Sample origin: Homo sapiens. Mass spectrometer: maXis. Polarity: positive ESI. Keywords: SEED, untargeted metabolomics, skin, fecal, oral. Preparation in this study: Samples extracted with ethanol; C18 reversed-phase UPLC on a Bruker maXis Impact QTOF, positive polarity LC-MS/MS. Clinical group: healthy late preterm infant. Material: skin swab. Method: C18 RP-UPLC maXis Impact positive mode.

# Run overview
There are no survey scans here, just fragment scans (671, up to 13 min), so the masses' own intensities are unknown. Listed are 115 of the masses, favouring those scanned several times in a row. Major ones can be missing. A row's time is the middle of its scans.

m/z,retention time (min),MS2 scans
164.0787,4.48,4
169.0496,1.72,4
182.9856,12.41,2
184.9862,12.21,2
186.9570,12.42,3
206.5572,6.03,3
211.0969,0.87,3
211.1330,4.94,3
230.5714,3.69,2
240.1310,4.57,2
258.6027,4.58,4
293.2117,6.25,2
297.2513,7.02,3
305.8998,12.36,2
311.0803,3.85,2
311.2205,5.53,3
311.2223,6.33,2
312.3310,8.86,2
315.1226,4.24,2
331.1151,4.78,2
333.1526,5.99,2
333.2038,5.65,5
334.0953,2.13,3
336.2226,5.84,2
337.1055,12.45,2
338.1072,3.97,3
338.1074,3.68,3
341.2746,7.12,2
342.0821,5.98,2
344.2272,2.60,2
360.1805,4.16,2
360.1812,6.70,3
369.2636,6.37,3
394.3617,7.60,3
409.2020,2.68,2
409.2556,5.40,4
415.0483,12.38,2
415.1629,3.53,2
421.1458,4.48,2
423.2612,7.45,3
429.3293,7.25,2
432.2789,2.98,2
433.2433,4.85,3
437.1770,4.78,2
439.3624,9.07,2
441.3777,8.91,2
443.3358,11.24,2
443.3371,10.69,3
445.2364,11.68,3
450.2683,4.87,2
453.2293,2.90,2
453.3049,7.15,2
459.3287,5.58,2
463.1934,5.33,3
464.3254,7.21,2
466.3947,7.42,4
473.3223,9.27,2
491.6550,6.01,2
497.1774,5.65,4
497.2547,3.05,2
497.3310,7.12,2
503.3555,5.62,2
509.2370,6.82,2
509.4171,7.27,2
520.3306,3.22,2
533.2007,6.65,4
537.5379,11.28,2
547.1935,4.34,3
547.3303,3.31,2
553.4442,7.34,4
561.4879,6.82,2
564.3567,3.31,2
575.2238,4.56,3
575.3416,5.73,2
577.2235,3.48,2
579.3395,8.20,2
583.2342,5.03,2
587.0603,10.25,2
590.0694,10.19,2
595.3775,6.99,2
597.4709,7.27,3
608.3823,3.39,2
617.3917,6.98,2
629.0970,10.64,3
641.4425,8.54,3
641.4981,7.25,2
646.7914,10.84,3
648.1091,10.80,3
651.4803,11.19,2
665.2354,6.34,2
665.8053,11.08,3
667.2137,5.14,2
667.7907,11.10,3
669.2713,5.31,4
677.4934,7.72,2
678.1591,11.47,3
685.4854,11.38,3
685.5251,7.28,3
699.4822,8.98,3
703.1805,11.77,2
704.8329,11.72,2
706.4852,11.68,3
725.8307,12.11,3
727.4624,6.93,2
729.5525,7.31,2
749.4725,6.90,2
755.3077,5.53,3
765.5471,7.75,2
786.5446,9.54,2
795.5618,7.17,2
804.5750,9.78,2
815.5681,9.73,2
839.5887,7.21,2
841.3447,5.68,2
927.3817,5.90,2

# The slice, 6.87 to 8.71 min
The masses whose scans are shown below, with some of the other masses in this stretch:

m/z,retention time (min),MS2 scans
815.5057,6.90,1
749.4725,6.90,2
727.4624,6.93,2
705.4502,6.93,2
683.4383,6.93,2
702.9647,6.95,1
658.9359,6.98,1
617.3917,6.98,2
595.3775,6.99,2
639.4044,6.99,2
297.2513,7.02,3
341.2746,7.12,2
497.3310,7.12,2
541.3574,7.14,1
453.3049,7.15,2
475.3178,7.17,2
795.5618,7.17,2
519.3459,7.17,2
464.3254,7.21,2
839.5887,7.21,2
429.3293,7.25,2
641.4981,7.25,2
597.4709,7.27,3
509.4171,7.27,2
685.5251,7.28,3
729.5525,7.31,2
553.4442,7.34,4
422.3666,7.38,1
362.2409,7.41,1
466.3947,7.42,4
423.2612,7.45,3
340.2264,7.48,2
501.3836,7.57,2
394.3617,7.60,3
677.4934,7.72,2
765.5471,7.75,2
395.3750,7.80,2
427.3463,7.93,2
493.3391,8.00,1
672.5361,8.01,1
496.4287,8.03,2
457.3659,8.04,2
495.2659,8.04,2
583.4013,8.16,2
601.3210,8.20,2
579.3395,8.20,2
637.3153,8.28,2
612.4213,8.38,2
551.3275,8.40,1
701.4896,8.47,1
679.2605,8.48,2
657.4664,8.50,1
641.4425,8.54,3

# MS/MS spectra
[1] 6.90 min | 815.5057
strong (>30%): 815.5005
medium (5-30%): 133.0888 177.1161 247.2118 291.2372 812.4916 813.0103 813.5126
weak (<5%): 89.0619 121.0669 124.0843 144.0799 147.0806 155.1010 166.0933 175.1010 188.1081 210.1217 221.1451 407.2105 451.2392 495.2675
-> No confident formula. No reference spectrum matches.

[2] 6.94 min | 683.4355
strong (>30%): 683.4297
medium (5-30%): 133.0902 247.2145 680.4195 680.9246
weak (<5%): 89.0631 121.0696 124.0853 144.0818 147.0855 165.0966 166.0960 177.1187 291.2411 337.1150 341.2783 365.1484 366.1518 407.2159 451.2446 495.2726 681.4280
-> Ion formula probably C35H64NaO11+. A better scan would help confirm this.

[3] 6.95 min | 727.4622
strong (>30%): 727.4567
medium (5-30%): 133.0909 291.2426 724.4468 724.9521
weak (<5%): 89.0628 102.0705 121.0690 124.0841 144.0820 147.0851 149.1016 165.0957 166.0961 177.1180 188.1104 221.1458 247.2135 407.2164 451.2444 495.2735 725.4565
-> Ion formula probably C37H68NaO12+. Another ion of the same compound would help confirm this.

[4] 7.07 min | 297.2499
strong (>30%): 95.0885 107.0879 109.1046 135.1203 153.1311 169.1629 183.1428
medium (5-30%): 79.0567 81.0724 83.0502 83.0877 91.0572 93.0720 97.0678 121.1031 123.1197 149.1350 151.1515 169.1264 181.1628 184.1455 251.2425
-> Losses from the precursor: CH2O2 to 251.2425. By mass alone: 93.0720 C7H9+. No confident formula. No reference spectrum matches.

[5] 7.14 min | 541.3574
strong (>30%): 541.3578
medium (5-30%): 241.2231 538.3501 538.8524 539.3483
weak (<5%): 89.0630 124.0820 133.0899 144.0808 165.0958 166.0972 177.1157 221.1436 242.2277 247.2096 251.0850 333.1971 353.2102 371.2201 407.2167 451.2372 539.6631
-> Ion formula probably C26H53O11+. The call may need more than this one scan.

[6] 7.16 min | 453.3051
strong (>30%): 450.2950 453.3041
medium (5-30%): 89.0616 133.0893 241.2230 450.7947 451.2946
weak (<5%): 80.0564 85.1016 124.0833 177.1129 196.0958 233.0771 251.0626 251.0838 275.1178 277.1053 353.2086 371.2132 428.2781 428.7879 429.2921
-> By mass alone: 89.0616 C4H9O2+, 85.1016 C6H13+. No confident formula. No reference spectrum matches.

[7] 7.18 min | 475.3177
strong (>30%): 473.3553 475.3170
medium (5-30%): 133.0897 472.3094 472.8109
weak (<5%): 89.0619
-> Ion formula probably C27H43N2O5+. The call may need more than this one scan. Some main peaks are unassigned, so the spectrum may be mixed.

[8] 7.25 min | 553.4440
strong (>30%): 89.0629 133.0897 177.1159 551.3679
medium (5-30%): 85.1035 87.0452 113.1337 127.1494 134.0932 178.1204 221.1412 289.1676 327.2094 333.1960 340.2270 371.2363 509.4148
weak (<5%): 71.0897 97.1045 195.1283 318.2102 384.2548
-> Ion formula probably C28H61N2O8+. Another ion of the same compound would help confirm this.

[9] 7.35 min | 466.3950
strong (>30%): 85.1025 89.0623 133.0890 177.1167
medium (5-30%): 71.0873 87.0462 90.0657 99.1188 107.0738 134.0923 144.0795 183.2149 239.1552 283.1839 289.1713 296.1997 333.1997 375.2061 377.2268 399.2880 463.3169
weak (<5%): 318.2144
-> By mass alone: 99.1188 C7H15+, 85.1025 C6H13+, 71.0873 C5H11+. No confident formula. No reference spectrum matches.

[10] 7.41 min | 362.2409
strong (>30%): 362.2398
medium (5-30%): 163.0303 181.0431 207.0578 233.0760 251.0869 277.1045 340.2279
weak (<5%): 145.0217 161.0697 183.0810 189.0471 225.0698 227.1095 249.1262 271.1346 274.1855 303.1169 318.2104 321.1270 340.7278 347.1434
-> Reads as calcium adduct ion (CaC17H39N2OCl+).

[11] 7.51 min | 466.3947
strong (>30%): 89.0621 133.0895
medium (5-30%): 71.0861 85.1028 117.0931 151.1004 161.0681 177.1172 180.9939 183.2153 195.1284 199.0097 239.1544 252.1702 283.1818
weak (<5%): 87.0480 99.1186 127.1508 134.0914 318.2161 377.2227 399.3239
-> By mass alone: 117.0931 C6H13O2+, 85.1028 C6H13+, 71.0861 C5H11+. No confident formula. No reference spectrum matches.

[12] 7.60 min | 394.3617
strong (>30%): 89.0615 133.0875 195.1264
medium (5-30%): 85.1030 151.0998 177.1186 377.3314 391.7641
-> By mass alone: 89.0615 C4H9O2+, 85.1030 C6H13+. No confident formula. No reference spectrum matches.

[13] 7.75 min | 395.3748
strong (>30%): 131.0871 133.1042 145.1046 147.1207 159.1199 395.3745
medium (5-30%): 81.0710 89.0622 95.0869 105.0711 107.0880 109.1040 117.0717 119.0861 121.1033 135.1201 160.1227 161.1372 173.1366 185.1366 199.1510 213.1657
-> By mass alone: 121.1033 C9H13+, 95.0869 C7H11+, 81.0710 C6H9+. No confident formula. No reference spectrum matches.

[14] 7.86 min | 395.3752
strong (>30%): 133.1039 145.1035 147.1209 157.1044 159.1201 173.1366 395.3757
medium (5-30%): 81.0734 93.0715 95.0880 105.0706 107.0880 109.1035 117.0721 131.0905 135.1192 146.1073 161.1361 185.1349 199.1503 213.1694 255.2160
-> By mass alone: 93.0715 C7H9+. No confident formula. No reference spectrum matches.

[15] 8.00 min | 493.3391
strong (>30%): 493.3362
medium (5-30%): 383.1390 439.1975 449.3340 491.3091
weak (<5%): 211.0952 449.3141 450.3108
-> Ion formula probably C29H46N2NaO3+. Another ion of the same compound would help confirm this.

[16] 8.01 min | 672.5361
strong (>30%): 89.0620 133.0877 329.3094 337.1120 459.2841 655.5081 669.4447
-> Ion formula probably C38H74NO8+. A better scan would help confirm this.

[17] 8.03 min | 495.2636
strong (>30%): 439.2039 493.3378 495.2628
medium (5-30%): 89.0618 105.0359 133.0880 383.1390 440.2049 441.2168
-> Composition C30H40O4P+; not identified further. A better scan would help confirm this.

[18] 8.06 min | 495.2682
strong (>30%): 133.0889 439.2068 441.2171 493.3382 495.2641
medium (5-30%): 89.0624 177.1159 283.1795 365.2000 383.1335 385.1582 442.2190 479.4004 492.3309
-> Ion formula probably C30H40O4P+. A better scan would help confirm this.

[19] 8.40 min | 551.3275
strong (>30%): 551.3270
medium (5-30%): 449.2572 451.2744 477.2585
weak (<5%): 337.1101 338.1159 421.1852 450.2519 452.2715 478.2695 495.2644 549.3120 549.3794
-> Ion formula probably C33H44FN2O4+. A better scan would help confirm this.
Annotated peaks: 338.1159 C20H17FNO3+ | 421.1852 C26H26FO4+ | 477.2585 C29H34FN2O3+ loss of C4H10O | 495.2644 C29H36FN2O4+ loss of C4H8 | 551.3270 C33H44FN2O4+ precursor
Chance of each structure for C33H43FN2O4 [M+H]+: 27% Cc1nc2c(cc(C3CCC(C)(C)CC3)n2C)c(-c2cc(F)c3c(c2C)CCCO3)c1C(OC(C)(C)C)C(=O)O | 73% other

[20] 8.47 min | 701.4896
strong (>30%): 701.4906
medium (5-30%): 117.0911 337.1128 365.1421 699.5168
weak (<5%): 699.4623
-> Tentatively CCCCCCCCC=CCCCCCCCC(=O)OCCOCCOCCOCCOCCOCCOCCOCCOCCO or a related isomer (C36H70O11, [M+Na]+). A better scan would help confirm this.
Annotated peaks: 117.0911 C6H13O2+ | 701.4906 C36H70NaO11+ precursor

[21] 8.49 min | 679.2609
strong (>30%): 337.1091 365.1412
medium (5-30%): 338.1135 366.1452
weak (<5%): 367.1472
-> Candidate ion formulas, none certain: C33H43O15+ 0.48. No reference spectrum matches.

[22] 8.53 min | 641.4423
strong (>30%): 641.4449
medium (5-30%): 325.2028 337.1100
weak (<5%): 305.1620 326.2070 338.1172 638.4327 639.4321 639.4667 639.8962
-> Candidate ion formulas, none certain: C39H61O7+ 0.20. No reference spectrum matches.

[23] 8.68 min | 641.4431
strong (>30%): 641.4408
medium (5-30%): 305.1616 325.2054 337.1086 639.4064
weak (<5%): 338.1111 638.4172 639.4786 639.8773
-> Candidate ion formulas, none certain: C39H61O7+ 0.10. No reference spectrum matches.

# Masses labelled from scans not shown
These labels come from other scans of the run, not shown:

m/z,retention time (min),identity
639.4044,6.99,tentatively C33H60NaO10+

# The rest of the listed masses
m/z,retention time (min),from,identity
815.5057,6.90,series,"probably a PEG-type polymer or detergent, in a series 44.026 Da apart in neutral mass"
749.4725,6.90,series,"probably a PEG-type polymer or detergent, in a series 44.026 Da apart in neutral mass"
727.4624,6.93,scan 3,"tentatively C37H68NaO12+, in a PEG-type series, so probably a contaminant"
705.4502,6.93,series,"probably a PEG-type polymer or detergent, in a series 44.026 Da apart in neutral mass"
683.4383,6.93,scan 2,"tentatively C35H64NaO11+, in a PEG-type series, so probably a contaminant"
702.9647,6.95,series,"probably a PEG-type polymer or detergent, in a series 44.026 Da apart in neutral mass"
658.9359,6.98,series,"probably a PEG-type polymer or detergent, in a series 44.026 Da apart in neutral mass"
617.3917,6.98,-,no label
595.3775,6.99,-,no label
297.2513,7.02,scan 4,no label
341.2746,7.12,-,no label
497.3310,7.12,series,"probably a PEG-type polymer or detergent, in a series 44.026 Da apart in neutral mass"
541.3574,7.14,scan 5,"tentatively C26H53O11+, in a PEG-type series, so probably a contaminant"
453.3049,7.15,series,"probably a PEG-type polymer or detergent, in a series 44.026 Da apart in neutral mass"
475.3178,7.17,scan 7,tentatively C27H43N2O5+ (the spectrum may be mixed)
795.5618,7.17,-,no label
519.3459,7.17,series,"probably a PEG-type polymer or detergent, in a series 44.026 Da apart in neutral mass"
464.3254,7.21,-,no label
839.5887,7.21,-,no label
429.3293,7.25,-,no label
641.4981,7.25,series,"probably a PEG-type polymer or detergent, in a series 44.026 Da apart in neutral mass"
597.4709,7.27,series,"probably a PEG-type polymer or detergent, in a series 44.026 Da apart in neutral mass"
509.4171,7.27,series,"probably a PEG-type polymer or detergent, in a series 44.026 Da apart in neutral mass"
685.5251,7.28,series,"probably a PEG-type polymer or detergent, in a series 44.026 Da apart in neutral mass"
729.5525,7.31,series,"probably a PEG-type polymer or detergent, in a series 44.026 Da apart in neutral mass"
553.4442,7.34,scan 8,tentatively C28H61N2O8+
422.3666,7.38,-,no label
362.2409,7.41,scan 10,probably a calcium adduct ion
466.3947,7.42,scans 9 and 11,no label
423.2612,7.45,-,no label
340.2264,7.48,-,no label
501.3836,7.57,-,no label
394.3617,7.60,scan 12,no label
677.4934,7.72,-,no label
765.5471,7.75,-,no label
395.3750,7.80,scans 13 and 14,no label
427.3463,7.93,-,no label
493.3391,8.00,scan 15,tentatively C29H46N2NaO3+
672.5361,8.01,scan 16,tentatively C38H74NO8+
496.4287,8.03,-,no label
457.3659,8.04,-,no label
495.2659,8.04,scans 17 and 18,probably C30H40O4P+
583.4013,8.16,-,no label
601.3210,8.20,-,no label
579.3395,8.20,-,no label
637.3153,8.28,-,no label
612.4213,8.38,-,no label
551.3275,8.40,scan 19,tentatively C33H44FN2O4+
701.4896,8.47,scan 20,"tentatively CCCCCCCCC=CCCCCCCCC(=O)OCCOCCOCCOCCOCCOCCOCCOCCOCCO or an isomer, C36H70O11 [M+Na]+, usually a lab contaminant"
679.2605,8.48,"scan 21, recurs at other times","no label (perhaps background, or a peak's tail)"
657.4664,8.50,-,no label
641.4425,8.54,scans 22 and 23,no label